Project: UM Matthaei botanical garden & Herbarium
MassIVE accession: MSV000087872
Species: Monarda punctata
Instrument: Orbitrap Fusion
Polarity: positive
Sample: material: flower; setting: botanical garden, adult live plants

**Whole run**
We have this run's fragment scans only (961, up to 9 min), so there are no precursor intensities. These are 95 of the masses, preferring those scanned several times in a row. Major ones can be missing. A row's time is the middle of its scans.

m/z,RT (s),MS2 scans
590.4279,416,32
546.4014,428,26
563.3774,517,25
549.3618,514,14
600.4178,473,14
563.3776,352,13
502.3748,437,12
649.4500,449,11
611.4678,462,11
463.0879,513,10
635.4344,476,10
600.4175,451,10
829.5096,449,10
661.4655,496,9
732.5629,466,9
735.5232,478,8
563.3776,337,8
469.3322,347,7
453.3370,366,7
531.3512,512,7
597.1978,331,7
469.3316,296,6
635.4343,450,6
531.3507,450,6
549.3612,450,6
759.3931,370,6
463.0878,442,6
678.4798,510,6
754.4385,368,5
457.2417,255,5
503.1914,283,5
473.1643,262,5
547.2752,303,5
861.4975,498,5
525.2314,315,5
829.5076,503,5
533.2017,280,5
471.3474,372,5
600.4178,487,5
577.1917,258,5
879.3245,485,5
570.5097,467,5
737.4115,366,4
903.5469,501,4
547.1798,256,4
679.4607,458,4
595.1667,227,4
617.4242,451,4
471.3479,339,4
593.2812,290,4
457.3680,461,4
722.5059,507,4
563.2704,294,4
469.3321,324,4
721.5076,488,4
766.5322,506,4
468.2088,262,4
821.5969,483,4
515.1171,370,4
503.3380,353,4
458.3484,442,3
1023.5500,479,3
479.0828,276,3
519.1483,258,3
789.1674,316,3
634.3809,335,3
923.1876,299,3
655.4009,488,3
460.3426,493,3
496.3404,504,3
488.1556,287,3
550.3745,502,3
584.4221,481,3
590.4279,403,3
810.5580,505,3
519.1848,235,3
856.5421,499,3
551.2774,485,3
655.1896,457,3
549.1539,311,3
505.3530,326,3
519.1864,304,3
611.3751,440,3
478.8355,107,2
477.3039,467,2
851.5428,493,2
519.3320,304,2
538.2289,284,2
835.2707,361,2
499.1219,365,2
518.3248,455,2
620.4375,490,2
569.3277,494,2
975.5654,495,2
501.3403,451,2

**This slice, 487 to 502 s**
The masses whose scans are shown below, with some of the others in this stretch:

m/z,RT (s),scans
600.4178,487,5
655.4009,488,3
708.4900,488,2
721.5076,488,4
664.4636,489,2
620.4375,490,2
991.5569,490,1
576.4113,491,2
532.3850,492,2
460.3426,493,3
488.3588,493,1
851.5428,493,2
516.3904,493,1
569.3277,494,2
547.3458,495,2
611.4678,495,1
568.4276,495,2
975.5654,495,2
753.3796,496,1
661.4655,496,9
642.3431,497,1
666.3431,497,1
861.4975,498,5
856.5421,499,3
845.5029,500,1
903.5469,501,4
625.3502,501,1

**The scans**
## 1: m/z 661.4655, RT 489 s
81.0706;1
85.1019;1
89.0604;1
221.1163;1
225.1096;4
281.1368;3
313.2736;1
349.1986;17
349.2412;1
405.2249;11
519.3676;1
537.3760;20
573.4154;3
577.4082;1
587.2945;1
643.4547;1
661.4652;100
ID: Tentatively CCCCCC(O)C=CC1C(O)CC(O)C1CC=CCC(=O)OCC(O)COC(=O)CCCCCCCCCCCCC(C)C or a related isomer (C37H66O8, [M+Na]+). Estimated probability 0.50. Likely class: Fatty Acyls.
Fragment ions: m/z 661.4652 C37H66NaO8+ precursor | m/z 537.3760 C29H54NaO7+ | m/z 405.2249 C21H34NaO6+ | m/z 349.1986 C18H30NaO5+ | m/z 313.2736 C19H37O3+ | m/z 281.1368 C13H22NaO5+ | m/z 225.1096 C10H18NaO4+

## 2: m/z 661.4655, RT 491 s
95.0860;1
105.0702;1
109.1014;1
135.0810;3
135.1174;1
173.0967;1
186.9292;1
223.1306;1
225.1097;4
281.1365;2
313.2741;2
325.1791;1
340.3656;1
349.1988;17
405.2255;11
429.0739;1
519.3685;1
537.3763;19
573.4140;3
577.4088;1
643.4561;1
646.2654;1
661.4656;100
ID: Tentatively CCCCCC(O)C=CC1C(O)CC(O)C1CC=CCC(=O)OCC(O)COC(=O)CCCCCCCCCCCCC(C)C or a related isomer (C37H66O8, [M+Na]+). Estimated probability 0.50. Likely class: Fatty Acyls.
Fragment ions: m/z 661.4656 C37H66NaO8+ precursor | m/z 643.4561 C37H64NaO7+ loss of H2O | m/z 537.3763 C29H54NaO7+ | m/z 405.2255 C21H34NaO6+ | m/z 349.1988 C18H30NaO5+ | m/z 313.2741 C19H37O3+ | m/z 281.1365 C13H22NaO5+ | m/z 225.1097 C10H18NaO4+ | m/z 135.0810 C9H11O+

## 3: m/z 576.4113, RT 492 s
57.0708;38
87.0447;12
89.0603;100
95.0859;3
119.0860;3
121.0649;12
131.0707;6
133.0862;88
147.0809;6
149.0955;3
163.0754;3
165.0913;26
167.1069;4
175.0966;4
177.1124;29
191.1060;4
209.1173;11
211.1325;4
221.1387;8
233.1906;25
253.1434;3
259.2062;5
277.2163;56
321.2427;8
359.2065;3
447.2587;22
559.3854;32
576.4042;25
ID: Tentatively Anapoe-X-114, CC(C)(C)CC(C)(C)c1ccc(OCCOCCOCCOCCOCCOCCOCCOCCO)cc1 (C30H54O9, [M+NH4]+). Estimated probability 0.54.
Possible structures for C30H54O9 [M+NH4]+ (probability): 0.54 Anapoe-X-114, CC(C)(C)CC(C)(C)c1ccc(OCCOCCOCCOCCOCCOCCOCCOCCO)cc1 | 0.11 CCCCCCCCc1ccc(OCCOCCOCCOCCOCCOCCOCCOCCO)cc1 | 0.35 other
Fragment ions: m/z 559.3854 C30H55O9+ loss of NH3 | m/z 447.2587 C22H39O9+ | m/z 277.2163 C18H29O2+ | m/z 259.2062 C18H27O+ | m/z 233.1906 C16H25O+ | m/z 221.1387 C10H21O5+ | m/z 209.1173 C12H17O3+ | m/z 177.1124 C8H17O4+ | m/z 175.0966 C8H15O4+ | m/z 165.0913 C10H13O2+ | m/z 147.0809 C10H11O+ | m/z 133.0862 C6H13O3+ | m/z 131.0707 C6H11O3+ | m/z 121.0649 C8H9O+ | m/z 89.0603 C4H9O2+ | m/z 87.0447 C4H7O2+ | m/z 57.0708 C4H9+

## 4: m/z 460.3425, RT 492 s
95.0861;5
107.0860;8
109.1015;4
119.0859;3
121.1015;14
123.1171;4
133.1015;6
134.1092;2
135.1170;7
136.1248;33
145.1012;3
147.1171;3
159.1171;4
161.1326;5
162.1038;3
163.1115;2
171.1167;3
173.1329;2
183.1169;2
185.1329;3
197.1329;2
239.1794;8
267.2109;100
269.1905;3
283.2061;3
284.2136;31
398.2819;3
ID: Ion formula probably C28H46NO4+. Estimated probability 0.78.
Possible structures for C28H42O4 [M+NH4]+ (probability): 0.14 CCCCCC(=O)OC1(C(C)=O)CCC2C3C=C(C)C4=CC(O)CCC4(C)C3CCC21C | 0.86 other
Fragment ions: m/z 284.2136 C20H28O+• | m/z 267.2109 C20H27+ | m/z 239.1794 C18H23+ | m/z 161.1326 C12H17+ | m/z 159.1171 C12H15+ | m/z 135.1170 C10H15+ | m/z 133.1015 C10H13+ | m/z 123.1171 C9H15+ | m/z 121.1015 C9H13+ | m/z 107.0860 C8H11+ | m/z 95.0861 C7H11+

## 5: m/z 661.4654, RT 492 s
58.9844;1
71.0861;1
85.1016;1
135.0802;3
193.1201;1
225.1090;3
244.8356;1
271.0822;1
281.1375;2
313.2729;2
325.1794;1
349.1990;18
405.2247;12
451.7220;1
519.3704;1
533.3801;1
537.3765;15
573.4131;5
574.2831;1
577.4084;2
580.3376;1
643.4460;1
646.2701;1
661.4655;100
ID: Tentatively CCCCCC(O)C=CC1C(O)CC(O)C1CC=CCC(=O)OCC(O)COC(=O)CCCCCCCCCCCCC(C)C or a related isomer (C37H66O8, [M+Na]+). Estimated probability 0.50. Likely class: Fatty Acyls.
Fragment ions: m/z 661.4655 C37H66NaO8+ precursor | m/z 533.3801 C30H54NaO6+ | m/z 519.3704 C31H51O6+ | m/z 405.2247 C21H34NaO6+ | m/z 349.1990 C18H30NaO5+ | m/z 313.2729 C19H37O3+ | m/z 225.1090 C10H18NaO4+ | m/z 193.1201 C10H18NaO2+ | m/z 135.0802 C9H11O+

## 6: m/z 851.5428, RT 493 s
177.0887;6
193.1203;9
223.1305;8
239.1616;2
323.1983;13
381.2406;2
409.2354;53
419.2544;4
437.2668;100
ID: Ion formula probably C52H76NaO8+. Estimated probability 0.77.
Fragment ions: m/z 437.2668 C26H38NaO4+ | m/z 409.2354 C24H34NaO4+ | m/z 323.1983 C20H28NaO2+ | m/z 223.1305 C11H20NaO3+ | m/z 193.1203 C10H18NaO2+ | m/z 177.0887 C9H14NaO2+

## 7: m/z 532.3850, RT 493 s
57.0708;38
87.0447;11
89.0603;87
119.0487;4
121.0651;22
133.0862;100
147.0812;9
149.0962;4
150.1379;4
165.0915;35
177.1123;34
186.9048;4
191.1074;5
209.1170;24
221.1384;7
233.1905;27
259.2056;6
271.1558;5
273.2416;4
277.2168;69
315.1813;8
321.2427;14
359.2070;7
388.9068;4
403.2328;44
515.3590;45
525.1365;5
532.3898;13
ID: [M+NH4]+ of C28H50O8, probably CC(C)(C)CC(C)(C)c1ccc(OCCOCCOCCOCCOCCOCCOCCO)cc1. Estimated probability 0.79. Likely class: Benzene and substituted derivatives.
Possible structures for C28H50O8 [M+NH4]+ (probability): 0.79 CC(C)(C)CC(C)(C)c1ccc(OCCOCCOCCOCCOCCOCCOCCO)cc1 | 0.21 other
Fragment ions: m/z 532.3898 C28H54NO8+ precursor | m/z 515.3590 C28H51O8+ loss of NH3 | m/z 403.2328 C20H35O8+ from *c1ccc(OCCOCCOCCOCCOCCOCCOCCO)cc1 | m/z 359.2070 C18H31O7+ | m/z 315.1813 C16H27O6+ | m/z 277.2168 C18H29O2+ from *CCOCCOc1ccc(C(C)(C)CC(C)(C)C)cc1 | m/z 259.2056 C18H27O+ | m/z 233.1905 C16H25O+ from *CCOc1ccc(C(C)(C)CC(C)(C)C)cc1 | m/z 209.1170 C12H17O3+ | m/z 191.1074 C12H15O2+ | m/z 165.0915 C10H13O2+ | m/z 149.0962 C10H13O+ | m/z 147.0812 C10H11O+ | m/z 121.0651 C8H9O+ | m/z 87.0447 C4H7O2+ | m/z 57.0708 C4H9+ from *C(C)(C)C

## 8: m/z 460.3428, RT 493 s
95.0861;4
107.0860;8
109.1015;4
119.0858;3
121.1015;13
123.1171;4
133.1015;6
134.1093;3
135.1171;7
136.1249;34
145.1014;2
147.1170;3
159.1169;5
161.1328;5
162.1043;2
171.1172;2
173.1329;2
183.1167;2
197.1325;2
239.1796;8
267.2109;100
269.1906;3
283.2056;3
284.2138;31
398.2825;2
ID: Ion formula probably C28H46NO4+. Estimated probability 0.78.
Possible structures for C28H42O4 [M+NH4]+ (probability): 0.14 CCCCCC(=O)OC1(C(C)=O)CCC2C3C=C(C)C4=CC(O)CCC4(C)C3CCC21C | 0.86 other
Fragment ions: m/z 284.2138 C20H28O+• | m/z 267.2109 C20H27+ | m/z 239.1796 C18H23+ | m/z 161.1328 C12H17+ | m/z 159.1169 C12H15+ | m/z 135.1171 C10H15+ | m/z 133.1015 C10H13+ | m/z 123.1171 C9H15+ | m/z 121.1015 C9H13+ | m/z 109.1015 C8H13+ | m/z 107.0860 C8H11+ | m/z 95.0861 C7H11+

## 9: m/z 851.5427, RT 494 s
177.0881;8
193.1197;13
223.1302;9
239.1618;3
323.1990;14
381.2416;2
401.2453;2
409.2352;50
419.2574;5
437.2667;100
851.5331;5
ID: Ion formula probably C52H76NaO8+. Estimated probability 0.77.
Fragment ions: m/z 437.2667 C26H38NaO4+ | m/z 409.2352 C24H34NaO4+ | m/z 323.1990 C20H28NaO2+ | m/z 223.1302 C11H20NaO3+ | m/z 193.1197 C10H18NaO2+ | m/z 177.0881 C9H14NaO2+

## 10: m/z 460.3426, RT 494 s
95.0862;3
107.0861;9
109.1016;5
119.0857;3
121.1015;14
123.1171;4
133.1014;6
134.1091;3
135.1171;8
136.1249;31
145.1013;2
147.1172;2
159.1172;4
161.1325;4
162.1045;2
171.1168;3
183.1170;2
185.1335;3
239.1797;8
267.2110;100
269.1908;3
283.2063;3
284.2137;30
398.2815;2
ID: Ion formula probably C28H46NO4+. Estimated probability 0.78.
Possible structures for C28H42O4 [M+NH4]+ (probability): 0.14 CCCCCC(=O)OC1(C(C)=O)CCC2C3C=C(C)C4=CC(O)CCC4(C)C3CCC21C | 0.86 other
Fragment ions: m/z 284.2137 C20H28O+• | m/z 267.2110 C20H27+ | m/z 239.1797 C18H23+ | m/z 159.1172 C12H15+ | m/z 135.1171 C10H15+ | m/z 133.1014 C10H13+ | m/z 121.1015 C9H13+ | m/z 109.1016 C8H13+ | m/z 107.0861 C8H11+

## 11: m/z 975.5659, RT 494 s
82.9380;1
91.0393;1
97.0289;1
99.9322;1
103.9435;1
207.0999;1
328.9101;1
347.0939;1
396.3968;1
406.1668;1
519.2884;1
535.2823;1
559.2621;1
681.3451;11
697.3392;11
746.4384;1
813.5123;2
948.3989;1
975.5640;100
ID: Ion formula probably C43H90N2NaO16P2+. Another ion of the same compound would help confirm this.

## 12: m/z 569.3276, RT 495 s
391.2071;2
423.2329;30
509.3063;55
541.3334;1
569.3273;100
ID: Losses from the precursor: C2H4O2 to 509.3063. Tentative formulas, best first: C25H49N2O12+ 0.25; C37H45O5+ 0.22.

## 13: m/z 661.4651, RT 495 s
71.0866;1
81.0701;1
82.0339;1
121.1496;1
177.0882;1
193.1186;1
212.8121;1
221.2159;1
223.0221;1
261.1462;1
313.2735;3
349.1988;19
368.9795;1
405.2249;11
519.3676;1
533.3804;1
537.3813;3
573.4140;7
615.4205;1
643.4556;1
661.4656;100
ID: Ion C37H66NaO8+, likely [M+Na]+ of C37H66O8; structure open. Estimated probability 0.92. Likely class: Fatty Acyls.
Possible structures for C37H66O8 [M+Na]+ (probability): 0.17 CCCCCCCCCCCCCCCC(=O)OCC(O)COC(=O)CC=CCC1C(O)CC(O)C1C=CC(O)CCCCC | 0.15 CCCCCC(O)C=CC1C(O)CC(O)C1CC=CCC(=O)OCC(O)COC(=O)CCCCCCCCCCCCC(C)C | 0.68 other
Fragment ions: m/z 661.4656 C37H66NaO8+ precursor | m/z 643.4556 C37H64NaO7+ loss of H2O | m/z 537.3813 C31H53O7+ | m/z 533.3804 C30H54NaO6+ | m/z 405.2249 C21H34NaO6+ | m/z 349.1988 C18H30NaO5+ | m/z 313.2735 C19H37O3+ | m/z 261.1462 C14H22NaO3+ | m/z 223.0221 C8H8NaO6+ | m/z 177.0882 C9H14NaO2+

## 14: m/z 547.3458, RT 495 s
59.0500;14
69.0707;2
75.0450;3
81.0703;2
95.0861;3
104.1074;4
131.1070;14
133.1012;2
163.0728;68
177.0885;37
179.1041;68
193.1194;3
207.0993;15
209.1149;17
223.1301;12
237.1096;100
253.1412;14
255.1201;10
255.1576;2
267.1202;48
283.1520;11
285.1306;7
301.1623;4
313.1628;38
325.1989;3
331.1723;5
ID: Small ions: 131.1070 C7H15O2+, 59.0500 C3H7O+.

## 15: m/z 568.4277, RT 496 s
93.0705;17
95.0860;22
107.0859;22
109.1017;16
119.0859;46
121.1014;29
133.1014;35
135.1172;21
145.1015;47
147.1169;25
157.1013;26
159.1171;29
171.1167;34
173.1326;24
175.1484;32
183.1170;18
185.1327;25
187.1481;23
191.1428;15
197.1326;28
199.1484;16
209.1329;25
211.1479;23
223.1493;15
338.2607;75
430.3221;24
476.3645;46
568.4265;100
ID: Small ions: 173.1326 C13H17+, 171.1167 C13H15+, 159.1171 C12H15+, 157.1013 C12H13+, 147.1169 C11H15+, 145.1015 C11H13+, 135.1172 C10H15+, 133.1014 C10H13+, 121.1014 C9H13+, 119.0859 C9H11+, 109.1017 C8H13+, 107.0859 C8H11+, 95.0860 C7H11+, 93.0705 C7H9+. Tentative formulas, best first: C36H59NO2P+ 0.14.

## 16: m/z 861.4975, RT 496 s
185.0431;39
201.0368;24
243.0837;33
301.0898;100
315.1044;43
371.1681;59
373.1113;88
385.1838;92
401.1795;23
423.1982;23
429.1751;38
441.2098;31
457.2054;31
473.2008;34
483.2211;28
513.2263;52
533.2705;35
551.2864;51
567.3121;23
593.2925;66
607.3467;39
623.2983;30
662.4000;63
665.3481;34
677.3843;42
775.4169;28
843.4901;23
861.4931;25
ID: Losses from the precursor: H2O to 843.4901.

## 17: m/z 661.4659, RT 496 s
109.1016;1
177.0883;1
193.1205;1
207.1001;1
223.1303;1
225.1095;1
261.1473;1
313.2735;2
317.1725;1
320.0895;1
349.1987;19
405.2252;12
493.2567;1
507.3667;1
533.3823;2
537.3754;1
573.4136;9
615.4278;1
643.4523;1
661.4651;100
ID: Ion C37H66NaO8+, likely [M+Na]+ of C37H66O8; structure open. Estimated probability 0.93. Likely class: Fatty Acyls.
Possible structures for C37H66O8 [M+Na]+ (probability): 0.17 CCCCCCCCCCCCCCCC(=O)OCC(O)COC(=O)CC=CCC1C(O)CC(O)C1C=CC(O)CCCCC | 0.15 CCCCCC(O)C=CC1C(O)CC(O)C1CC=CCC(=O)OCC(O)COC(=O)CCCCCCCCCCCCC(C)C | 0.68 other
Fragment ions: m/z 661.4651 C37H66NaO8+ precursor | m/z 643.4523 C37H64NaO7+ loss of H2O | m/z 537.3754 C29H54NaO7+ | m/z 405.2252 C21H34NaO6+ | m/z 349.1987 C18H30NaO5+ | m/z 317.1725 C17H26NaO4+ | m/z 313.2735 C19H37O3+ | m/z 261.1473 C14H22NaO3+ | m/z 223.1303 C11H20NaO3+

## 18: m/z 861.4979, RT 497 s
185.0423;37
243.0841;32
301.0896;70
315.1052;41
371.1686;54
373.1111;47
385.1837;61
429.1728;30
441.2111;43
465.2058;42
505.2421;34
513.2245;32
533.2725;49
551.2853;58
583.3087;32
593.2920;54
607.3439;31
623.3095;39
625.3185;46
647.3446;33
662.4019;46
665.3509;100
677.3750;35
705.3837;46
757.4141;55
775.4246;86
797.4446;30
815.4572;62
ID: Ion formula probably C45H74NaO14+. Another ion of the same compound would help confirm this. Estimated probability 0.59.
Fragment ions: m/z 815.4572 C43H68NaO13+ loss of C2H6O | m/z 647.3446 C35H51O11+ | m/z 625.3185 C30H50NaO12+ | m/z 623.3095 C32H47O12+ | m/z 607.3439 C31H52NaO10+ | m/z 593.2920 C29H46NaO11+ | m/z 583.3087 C28H48NaO11+ | m/z 429.1728 C18H30NaO10+ | m/z 385.1837 C17H30NaO8+ | m/z 373.1111 C14H22NaO10+ | m/z 315.1052 C12H20NaO8+ | m/z 301.0896 C11H18NaO8+ | m/z 243.0841 C9H16NaO6+ | m/z 185.0423 C6H10NaO5+

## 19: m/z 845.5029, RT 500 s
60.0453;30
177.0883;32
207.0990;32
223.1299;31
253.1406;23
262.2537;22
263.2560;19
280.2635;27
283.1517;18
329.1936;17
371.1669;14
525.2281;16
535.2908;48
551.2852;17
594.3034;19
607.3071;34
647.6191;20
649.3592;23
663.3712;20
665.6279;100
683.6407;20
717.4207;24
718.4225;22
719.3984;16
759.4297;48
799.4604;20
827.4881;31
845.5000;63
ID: Losses from the precursor: C2H6O to 799.4604. Small ions: 60.0453 C2H6NO+.

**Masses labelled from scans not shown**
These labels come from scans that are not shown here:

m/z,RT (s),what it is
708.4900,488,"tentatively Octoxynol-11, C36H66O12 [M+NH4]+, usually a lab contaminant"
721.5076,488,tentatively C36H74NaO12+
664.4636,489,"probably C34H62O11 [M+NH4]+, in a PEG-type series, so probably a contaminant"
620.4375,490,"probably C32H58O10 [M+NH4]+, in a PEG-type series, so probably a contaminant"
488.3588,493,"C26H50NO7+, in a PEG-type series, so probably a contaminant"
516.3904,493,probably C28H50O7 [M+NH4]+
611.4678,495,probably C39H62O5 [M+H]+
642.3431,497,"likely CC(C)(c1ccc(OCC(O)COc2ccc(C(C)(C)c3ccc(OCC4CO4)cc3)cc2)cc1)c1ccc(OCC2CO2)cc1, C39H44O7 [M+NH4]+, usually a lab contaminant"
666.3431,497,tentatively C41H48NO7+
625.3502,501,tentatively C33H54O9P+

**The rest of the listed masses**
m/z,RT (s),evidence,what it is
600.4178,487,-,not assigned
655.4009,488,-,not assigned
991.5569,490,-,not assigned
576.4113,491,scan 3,"tentatively Anapoe-X-114, C30H54O9 [M+NH4]+, usually a lab contaminant"
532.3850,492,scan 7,"likely CC(C)(C)CC(C)(C)c1ccc(OCCOCCOCCOCCOCCOCCOCCO)cc1, C28H50O8 [M+NH4]+, usually a lab contaminant"
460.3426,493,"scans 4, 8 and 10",tentatively C28H46NO4+
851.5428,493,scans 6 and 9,tentatively C52H76NaO8+
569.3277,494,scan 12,not assigned
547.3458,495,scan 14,not assigned
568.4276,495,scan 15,not assigned
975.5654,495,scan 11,tentatively C43H90N2NaO16P2+
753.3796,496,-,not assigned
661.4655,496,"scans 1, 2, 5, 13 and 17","tentatively CCCCCC(O)C=CC1C(O)CC(O)C1CC=CCC(=O)OCC(O)COC(=O)CCCCCCCCCCCCC(C)C or an isomer, C37H66O8 [M+Na]+"
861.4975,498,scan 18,tentatively C45H74NaO14+
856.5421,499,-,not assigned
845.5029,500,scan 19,not assigned
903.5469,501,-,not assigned